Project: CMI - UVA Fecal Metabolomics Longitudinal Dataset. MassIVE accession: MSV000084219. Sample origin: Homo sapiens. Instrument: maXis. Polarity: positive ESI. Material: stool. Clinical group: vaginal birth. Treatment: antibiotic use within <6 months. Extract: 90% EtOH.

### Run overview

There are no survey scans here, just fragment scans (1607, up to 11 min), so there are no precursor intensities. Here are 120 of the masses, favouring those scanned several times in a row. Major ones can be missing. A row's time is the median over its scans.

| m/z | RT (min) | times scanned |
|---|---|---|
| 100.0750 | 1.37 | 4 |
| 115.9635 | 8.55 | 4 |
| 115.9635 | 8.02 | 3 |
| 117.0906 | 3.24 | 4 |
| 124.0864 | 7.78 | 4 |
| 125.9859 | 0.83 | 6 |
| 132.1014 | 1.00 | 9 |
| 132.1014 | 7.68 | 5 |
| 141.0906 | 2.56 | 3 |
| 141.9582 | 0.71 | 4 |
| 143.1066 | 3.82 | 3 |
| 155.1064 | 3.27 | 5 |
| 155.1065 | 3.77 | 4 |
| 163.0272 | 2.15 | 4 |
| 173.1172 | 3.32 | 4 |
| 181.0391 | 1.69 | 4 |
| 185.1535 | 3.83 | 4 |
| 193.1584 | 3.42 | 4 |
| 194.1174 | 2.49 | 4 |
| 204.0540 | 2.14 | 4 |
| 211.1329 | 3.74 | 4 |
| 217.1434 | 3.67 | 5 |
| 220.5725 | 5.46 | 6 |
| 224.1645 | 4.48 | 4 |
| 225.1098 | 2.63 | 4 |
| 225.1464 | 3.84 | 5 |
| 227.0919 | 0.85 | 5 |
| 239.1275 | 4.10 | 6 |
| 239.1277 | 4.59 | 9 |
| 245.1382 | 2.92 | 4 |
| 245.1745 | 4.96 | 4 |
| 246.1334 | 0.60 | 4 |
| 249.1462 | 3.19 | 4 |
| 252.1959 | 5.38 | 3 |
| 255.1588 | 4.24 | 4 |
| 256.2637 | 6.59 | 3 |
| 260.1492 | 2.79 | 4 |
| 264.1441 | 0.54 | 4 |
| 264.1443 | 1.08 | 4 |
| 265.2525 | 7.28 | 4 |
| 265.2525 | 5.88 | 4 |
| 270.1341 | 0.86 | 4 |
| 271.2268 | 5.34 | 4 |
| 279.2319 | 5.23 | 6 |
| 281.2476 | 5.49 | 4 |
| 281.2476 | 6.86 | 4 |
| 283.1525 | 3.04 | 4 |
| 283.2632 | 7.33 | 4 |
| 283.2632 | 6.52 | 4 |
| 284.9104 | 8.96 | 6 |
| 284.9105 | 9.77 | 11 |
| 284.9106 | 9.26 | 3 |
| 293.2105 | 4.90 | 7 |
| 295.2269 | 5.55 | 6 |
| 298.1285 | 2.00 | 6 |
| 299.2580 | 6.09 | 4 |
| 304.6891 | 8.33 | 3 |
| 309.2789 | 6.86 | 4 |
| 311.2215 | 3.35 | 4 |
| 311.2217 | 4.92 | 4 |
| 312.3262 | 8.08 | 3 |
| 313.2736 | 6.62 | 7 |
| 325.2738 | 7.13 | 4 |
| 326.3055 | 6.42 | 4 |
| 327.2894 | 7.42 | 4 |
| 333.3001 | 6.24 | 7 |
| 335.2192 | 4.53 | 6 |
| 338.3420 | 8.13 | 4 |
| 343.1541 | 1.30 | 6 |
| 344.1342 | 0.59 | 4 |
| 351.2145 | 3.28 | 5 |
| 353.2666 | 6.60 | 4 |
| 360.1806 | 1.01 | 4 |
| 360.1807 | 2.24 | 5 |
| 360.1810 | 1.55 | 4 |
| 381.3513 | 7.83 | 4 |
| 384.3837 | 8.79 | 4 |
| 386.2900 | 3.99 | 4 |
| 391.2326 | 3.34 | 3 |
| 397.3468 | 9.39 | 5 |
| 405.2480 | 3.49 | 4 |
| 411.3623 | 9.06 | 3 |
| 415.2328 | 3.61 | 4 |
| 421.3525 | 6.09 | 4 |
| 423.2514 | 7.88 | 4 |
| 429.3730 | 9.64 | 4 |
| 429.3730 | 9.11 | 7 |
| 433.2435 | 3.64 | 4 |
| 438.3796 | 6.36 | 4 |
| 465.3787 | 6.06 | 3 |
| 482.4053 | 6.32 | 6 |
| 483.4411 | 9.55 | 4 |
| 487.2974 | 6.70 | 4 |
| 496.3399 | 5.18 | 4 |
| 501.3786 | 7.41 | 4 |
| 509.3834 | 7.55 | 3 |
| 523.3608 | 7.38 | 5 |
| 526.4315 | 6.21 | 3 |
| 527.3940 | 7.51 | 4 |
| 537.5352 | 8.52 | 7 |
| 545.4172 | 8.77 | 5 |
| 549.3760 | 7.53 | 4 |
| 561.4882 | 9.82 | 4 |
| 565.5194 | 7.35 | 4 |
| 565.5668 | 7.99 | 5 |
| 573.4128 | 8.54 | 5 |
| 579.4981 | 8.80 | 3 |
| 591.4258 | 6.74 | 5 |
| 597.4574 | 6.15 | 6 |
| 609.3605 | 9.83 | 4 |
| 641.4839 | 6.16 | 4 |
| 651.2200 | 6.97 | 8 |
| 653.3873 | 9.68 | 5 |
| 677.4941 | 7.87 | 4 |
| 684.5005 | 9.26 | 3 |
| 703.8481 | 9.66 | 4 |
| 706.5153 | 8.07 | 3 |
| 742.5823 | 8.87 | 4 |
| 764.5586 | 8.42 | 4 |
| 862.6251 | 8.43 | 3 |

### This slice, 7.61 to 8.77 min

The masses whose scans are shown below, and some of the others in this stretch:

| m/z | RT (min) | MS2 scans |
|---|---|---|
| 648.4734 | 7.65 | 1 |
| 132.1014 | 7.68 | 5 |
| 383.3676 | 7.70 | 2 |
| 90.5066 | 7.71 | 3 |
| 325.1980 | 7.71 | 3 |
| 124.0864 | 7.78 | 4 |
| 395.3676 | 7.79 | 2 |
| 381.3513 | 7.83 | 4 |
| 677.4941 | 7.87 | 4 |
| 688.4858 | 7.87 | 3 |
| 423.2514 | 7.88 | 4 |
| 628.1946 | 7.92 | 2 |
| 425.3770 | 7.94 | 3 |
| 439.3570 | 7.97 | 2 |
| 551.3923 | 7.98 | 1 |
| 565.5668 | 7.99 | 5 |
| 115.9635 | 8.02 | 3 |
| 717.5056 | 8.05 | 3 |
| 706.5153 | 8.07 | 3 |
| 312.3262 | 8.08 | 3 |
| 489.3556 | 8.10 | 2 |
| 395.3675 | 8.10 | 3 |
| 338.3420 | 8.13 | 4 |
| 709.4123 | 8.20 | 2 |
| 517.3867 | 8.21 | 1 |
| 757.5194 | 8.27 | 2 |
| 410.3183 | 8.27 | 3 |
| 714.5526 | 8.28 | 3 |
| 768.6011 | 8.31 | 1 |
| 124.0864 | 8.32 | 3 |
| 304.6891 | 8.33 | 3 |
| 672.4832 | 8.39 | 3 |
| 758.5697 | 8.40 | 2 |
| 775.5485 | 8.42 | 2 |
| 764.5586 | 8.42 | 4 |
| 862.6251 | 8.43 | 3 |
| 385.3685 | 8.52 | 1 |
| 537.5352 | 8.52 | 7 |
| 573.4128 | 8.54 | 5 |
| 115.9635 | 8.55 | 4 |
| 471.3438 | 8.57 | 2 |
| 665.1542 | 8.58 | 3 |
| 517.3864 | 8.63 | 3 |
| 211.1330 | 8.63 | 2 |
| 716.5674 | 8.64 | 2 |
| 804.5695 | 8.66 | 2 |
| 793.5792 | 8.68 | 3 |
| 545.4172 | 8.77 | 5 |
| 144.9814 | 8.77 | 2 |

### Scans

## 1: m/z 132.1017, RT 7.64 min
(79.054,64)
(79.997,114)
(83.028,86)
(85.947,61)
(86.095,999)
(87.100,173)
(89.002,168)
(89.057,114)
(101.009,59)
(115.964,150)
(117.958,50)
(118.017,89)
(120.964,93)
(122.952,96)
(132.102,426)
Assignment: Ion formula C6H14NO2+; adduct and structure open.

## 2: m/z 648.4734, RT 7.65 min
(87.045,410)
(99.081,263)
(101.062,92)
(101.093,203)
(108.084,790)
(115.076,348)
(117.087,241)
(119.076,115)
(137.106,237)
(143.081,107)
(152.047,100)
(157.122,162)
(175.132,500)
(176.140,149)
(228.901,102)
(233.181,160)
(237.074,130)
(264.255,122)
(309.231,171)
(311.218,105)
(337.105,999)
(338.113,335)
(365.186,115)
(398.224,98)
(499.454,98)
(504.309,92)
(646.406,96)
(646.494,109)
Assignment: Low-mass fragments fit 157.122 C9H17O2+, 143.081 C6H11N2O2+. No formula scored well. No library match.

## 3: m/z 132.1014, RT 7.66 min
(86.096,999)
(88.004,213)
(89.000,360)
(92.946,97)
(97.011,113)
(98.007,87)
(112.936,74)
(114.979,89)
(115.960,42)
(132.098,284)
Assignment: Likely formula C6H13NO2 ([M+H]+, ion C6H14NO2+).
Peak assignments:
  86.096 C5H12N+ (CH2O2 lost)
Structure candidates for C6H13NO2 [M+H]+, most likely first:
  Leucine, CC(C)CC(N)C(=O)O (0.13)
  Isoleucine, CCC(C)C(N)C(=O)O (0.06)
  Norleucine, CCCCC(N)C(=O)O (0.04)
  other (0.77)

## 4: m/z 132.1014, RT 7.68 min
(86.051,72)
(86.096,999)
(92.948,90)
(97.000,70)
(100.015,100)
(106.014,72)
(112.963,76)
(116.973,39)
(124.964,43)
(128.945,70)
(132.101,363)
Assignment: Ion formula probably C6H14NO2+.
Peak assignments:
  132.101 C6H14NO2+ precursor
  86.096 C5H12N+ (CH2O2 lost)

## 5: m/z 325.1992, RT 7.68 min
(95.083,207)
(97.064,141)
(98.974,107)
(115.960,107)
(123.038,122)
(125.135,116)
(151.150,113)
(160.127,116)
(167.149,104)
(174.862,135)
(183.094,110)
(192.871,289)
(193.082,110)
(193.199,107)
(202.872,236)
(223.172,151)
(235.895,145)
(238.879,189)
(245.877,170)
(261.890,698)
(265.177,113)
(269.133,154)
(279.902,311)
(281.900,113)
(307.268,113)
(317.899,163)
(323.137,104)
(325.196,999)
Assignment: Ion formula probably C16H30NaO5+. This spectrum alone may not be enough to confirm it. Much of the strong signal is not assigned to this ion.

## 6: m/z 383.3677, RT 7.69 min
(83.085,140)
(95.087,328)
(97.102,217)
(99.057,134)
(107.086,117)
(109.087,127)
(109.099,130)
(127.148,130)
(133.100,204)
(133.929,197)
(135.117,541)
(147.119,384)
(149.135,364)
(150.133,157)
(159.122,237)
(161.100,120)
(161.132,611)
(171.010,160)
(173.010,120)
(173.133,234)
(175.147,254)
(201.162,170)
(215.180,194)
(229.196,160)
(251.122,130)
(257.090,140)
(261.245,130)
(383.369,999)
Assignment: Low-mass fragments fit 161.132 C12H17+, 133.100 C10H13+, 107.086 C8H11+, 83.085 C6H11+. No formula scored well. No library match.

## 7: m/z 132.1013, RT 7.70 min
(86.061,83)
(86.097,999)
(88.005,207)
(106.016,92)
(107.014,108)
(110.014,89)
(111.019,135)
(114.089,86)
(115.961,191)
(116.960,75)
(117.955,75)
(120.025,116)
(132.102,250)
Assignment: Likely formula C6H13NO2 ([M+H]+, ion C6H14NO2+). A better scan would help confirm this.
Peak assignments:
  132.102 C6H14NO2+ precursor
  86.097 C5H12N+ (CH2O2 lost)
Structure candidates for C6H13NO2 [M+H]+, most likely first:
  Leucine, CC(C)CC(N)C(=O)O (0.14)
  Isoleucine, CCC(C)C(N)C(=O)O (0.04)
  other (0.82)

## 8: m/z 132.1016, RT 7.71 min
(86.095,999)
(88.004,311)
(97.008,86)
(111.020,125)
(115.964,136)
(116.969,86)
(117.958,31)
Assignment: Tentatively Leucine, CC(C)CC(N)C(=O)O or a related isomer (C6H13NO2, [M+H]+).
Peak assignments:
  86.095 C5H12N+ (CH2O2 lost)

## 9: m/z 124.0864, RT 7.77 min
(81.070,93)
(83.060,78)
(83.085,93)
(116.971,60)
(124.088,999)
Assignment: Ion formula C6H10N3+; adduct and structure open. A better scan would help confirm this.

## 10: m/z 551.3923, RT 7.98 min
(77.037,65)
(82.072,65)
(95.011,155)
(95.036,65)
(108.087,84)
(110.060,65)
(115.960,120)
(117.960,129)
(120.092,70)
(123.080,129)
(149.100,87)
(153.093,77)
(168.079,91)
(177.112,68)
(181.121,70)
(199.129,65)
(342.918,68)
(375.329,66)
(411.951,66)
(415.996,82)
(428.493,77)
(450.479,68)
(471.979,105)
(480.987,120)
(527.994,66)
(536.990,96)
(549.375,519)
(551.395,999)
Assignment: Low-mass fragments fit 123.080 C8H11O+, 110.060 C6H8NO+. No formula scored well. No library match.

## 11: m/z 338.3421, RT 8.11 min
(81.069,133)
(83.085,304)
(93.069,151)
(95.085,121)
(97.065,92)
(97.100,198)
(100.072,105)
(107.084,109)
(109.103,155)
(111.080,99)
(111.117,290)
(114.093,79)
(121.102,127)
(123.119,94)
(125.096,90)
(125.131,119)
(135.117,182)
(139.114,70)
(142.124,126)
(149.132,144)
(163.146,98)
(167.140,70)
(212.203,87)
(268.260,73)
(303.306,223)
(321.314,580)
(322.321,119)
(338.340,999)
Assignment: Likely formula C22H43NO ([M+H]+, ion C22H44NO+).
Peak assignments:
  338.340 C22H44NO+ precursor
  321.314 C22H41O+ (NH3 lost)
  149.132 C11H17+
  135.117 C10H15+
  125.131 C9H17+
  125.096 C8H13O+
  111.117 C8H15+
  111.080 C7H11O+
  97.100 C7H13+
  97.065 C6H9O+
  95.085 C7H11+
  93.069 C7H9+
  83.085 C6H11+
  81.069 C6H9+

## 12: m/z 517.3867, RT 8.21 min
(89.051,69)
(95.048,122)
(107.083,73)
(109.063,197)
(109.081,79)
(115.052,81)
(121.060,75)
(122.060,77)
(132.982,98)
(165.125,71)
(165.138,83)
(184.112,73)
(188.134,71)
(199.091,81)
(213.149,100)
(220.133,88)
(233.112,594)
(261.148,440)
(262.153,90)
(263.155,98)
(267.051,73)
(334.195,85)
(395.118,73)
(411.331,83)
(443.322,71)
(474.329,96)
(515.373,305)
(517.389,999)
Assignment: Low-mass fragments fit 165.138 C10H17N2+, 122.060 C7H8NO+, 95.048 C6H7O+. No formula scored well. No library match.

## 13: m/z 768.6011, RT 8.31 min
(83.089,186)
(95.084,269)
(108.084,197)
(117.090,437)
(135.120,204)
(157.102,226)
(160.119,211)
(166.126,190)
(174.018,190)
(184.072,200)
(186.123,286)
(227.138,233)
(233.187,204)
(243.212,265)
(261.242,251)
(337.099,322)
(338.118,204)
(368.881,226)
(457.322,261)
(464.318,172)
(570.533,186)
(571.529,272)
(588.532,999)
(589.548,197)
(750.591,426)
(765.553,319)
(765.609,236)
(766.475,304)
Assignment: Low-mass fragments fit 117.090 C6H13O2+. No formula scored well. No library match.

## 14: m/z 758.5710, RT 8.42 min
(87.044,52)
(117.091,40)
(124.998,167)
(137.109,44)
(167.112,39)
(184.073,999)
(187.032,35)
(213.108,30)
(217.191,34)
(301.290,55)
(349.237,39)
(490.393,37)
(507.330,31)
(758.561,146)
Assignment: Lipid: PC 34:2 (C42H80NO8P, [M+H]+).
Peak assignments:
  758.561 C42H81NO8P+ precursor
  184.073 C5H15NO4P+
  87.044 C4H7O2+

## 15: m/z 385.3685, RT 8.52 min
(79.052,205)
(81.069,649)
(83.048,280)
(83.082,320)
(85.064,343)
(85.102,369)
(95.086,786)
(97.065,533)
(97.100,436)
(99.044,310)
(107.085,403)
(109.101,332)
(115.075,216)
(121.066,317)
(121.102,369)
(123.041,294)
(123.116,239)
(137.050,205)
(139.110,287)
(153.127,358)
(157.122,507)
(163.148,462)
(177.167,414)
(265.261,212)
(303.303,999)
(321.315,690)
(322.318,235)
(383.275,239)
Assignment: Low-mass fragments fit 163.148 C12H19+, 153.127 C10H17O+, 115.075 C6H11O2+, 109.101 C8H13+, 107.085 C8H11+, 97.100 C7H13+, 97.065 C6H9O+, 83.048 C5H7O+, 81.069 C6H9+. No formula scored well. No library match.

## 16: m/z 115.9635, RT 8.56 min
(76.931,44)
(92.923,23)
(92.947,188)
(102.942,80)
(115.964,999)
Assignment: Likely inorganic or metal-containing ion.

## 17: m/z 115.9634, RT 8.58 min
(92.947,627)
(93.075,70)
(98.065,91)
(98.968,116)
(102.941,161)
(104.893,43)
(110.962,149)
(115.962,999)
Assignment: Likely inorganic or metal-containing ion.

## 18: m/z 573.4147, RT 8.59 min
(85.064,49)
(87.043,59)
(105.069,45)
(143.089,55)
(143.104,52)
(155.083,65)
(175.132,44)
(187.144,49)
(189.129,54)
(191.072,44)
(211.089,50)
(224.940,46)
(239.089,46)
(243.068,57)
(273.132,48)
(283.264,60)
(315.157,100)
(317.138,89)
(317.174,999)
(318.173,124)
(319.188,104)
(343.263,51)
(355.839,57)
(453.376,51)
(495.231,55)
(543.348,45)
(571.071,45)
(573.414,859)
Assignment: Ion formula probably C35H57O6+.
Peak assignments:
  573.414 C35H57O6+ precursor
  343.263 C23H35O2+
  319.188 C19H27O4+
  317.174 C19H25O4+
  317.138 C18H21O5+
  315.157 C19H23O4+
  273.132 C13H21O6+
  175.132 C9H19O3+
  105.069 C8H9+
  87.043 C4H7O2+
  85.064 C5H9O+

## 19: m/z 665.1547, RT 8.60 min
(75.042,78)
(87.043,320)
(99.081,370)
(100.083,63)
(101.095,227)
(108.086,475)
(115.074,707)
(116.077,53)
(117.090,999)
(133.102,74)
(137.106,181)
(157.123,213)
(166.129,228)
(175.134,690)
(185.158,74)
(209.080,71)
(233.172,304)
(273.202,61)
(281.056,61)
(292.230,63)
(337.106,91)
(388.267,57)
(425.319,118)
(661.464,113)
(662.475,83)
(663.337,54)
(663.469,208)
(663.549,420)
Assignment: Low-mass fragments fit 137.106 C8H13N2+, 117.090 C6H13O2+. No formula scored well. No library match.

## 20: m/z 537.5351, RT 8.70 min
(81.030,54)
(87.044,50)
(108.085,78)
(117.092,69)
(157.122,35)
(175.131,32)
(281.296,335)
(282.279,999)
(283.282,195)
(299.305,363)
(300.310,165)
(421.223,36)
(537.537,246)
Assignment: Ion formula probably C34H69N2O2+. A better scan would help confirm this.

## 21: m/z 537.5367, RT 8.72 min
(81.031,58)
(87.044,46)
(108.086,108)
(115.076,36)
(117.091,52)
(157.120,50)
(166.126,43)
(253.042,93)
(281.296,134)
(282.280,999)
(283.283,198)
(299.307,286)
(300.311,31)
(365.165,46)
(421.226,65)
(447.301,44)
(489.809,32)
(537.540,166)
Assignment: Ion formula probably C34H69N2O2+. A better scan would help confirm this.

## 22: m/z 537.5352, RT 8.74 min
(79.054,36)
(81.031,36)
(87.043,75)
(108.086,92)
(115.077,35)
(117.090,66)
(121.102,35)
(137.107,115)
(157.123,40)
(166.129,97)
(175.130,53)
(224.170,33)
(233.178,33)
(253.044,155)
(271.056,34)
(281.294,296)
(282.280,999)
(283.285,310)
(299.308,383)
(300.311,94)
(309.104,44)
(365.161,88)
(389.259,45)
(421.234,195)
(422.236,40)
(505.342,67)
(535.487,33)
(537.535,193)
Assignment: Likely formula C34H68N2O2 ([M+H]+, ion C34H69N2O2+).

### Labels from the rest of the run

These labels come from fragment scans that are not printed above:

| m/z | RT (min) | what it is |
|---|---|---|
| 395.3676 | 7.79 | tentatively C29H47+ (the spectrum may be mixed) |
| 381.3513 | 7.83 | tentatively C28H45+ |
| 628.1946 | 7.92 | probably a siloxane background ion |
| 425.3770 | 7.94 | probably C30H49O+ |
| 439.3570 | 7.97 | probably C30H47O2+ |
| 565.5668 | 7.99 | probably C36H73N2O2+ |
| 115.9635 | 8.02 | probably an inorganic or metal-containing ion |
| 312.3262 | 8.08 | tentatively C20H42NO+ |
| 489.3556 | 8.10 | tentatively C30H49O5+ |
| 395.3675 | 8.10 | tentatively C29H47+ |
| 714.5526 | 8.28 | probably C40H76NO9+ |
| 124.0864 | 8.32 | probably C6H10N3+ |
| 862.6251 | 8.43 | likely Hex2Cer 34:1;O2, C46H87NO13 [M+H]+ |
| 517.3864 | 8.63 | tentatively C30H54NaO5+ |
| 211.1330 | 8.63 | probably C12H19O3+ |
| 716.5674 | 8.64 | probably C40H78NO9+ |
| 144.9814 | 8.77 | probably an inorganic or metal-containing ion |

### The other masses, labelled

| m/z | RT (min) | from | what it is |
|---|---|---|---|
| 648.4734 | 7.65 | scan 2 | unknown |
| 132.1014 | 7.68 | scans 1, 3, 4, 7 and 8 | tentatively Leucine or an isomer, C6H13NO2 [M+H]+ |
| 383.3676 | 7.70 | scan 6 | unknown |
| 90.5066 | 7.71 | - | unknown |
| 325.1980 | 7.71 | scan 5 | tentatively C16H30NaO5+ (the spectrum may be mixed) |
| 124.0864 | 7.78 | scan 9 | probably C6H10N3+ |
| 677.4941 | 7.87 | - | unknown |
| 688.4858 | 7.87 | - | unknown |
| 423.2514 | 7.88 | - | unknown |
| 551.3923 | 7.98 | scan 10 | unknown |
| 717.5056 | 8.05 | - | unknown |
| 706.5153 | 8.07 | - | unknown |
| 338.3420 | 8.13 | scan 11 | probably C22H43NO [M+H]+ |
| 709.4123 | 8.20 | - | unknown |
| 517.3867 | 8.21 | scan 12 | unknown |
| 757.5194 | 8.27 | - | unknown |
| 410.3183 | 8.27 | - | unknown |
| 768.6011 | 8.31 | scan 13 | unknown |
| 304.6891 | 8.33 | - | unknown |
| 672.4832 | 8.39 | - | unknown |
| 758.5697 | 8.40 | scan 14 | PC 34:2, C42H80NO8P [M+H]+ |
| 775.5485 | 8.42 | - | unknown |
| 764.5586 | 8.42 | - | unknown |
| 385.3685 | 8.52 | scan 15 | unknown |
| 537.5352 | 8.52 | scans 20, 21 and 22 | probably C34H68N2O2 [M+H]+ |
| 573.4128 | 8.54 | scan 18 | tentatively C35H57O6+ |
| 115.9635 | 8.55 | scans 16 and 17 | probably an inorganic or metal-containing ion |
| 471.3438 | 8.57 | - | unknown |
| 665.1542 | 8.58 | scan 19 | unknown |
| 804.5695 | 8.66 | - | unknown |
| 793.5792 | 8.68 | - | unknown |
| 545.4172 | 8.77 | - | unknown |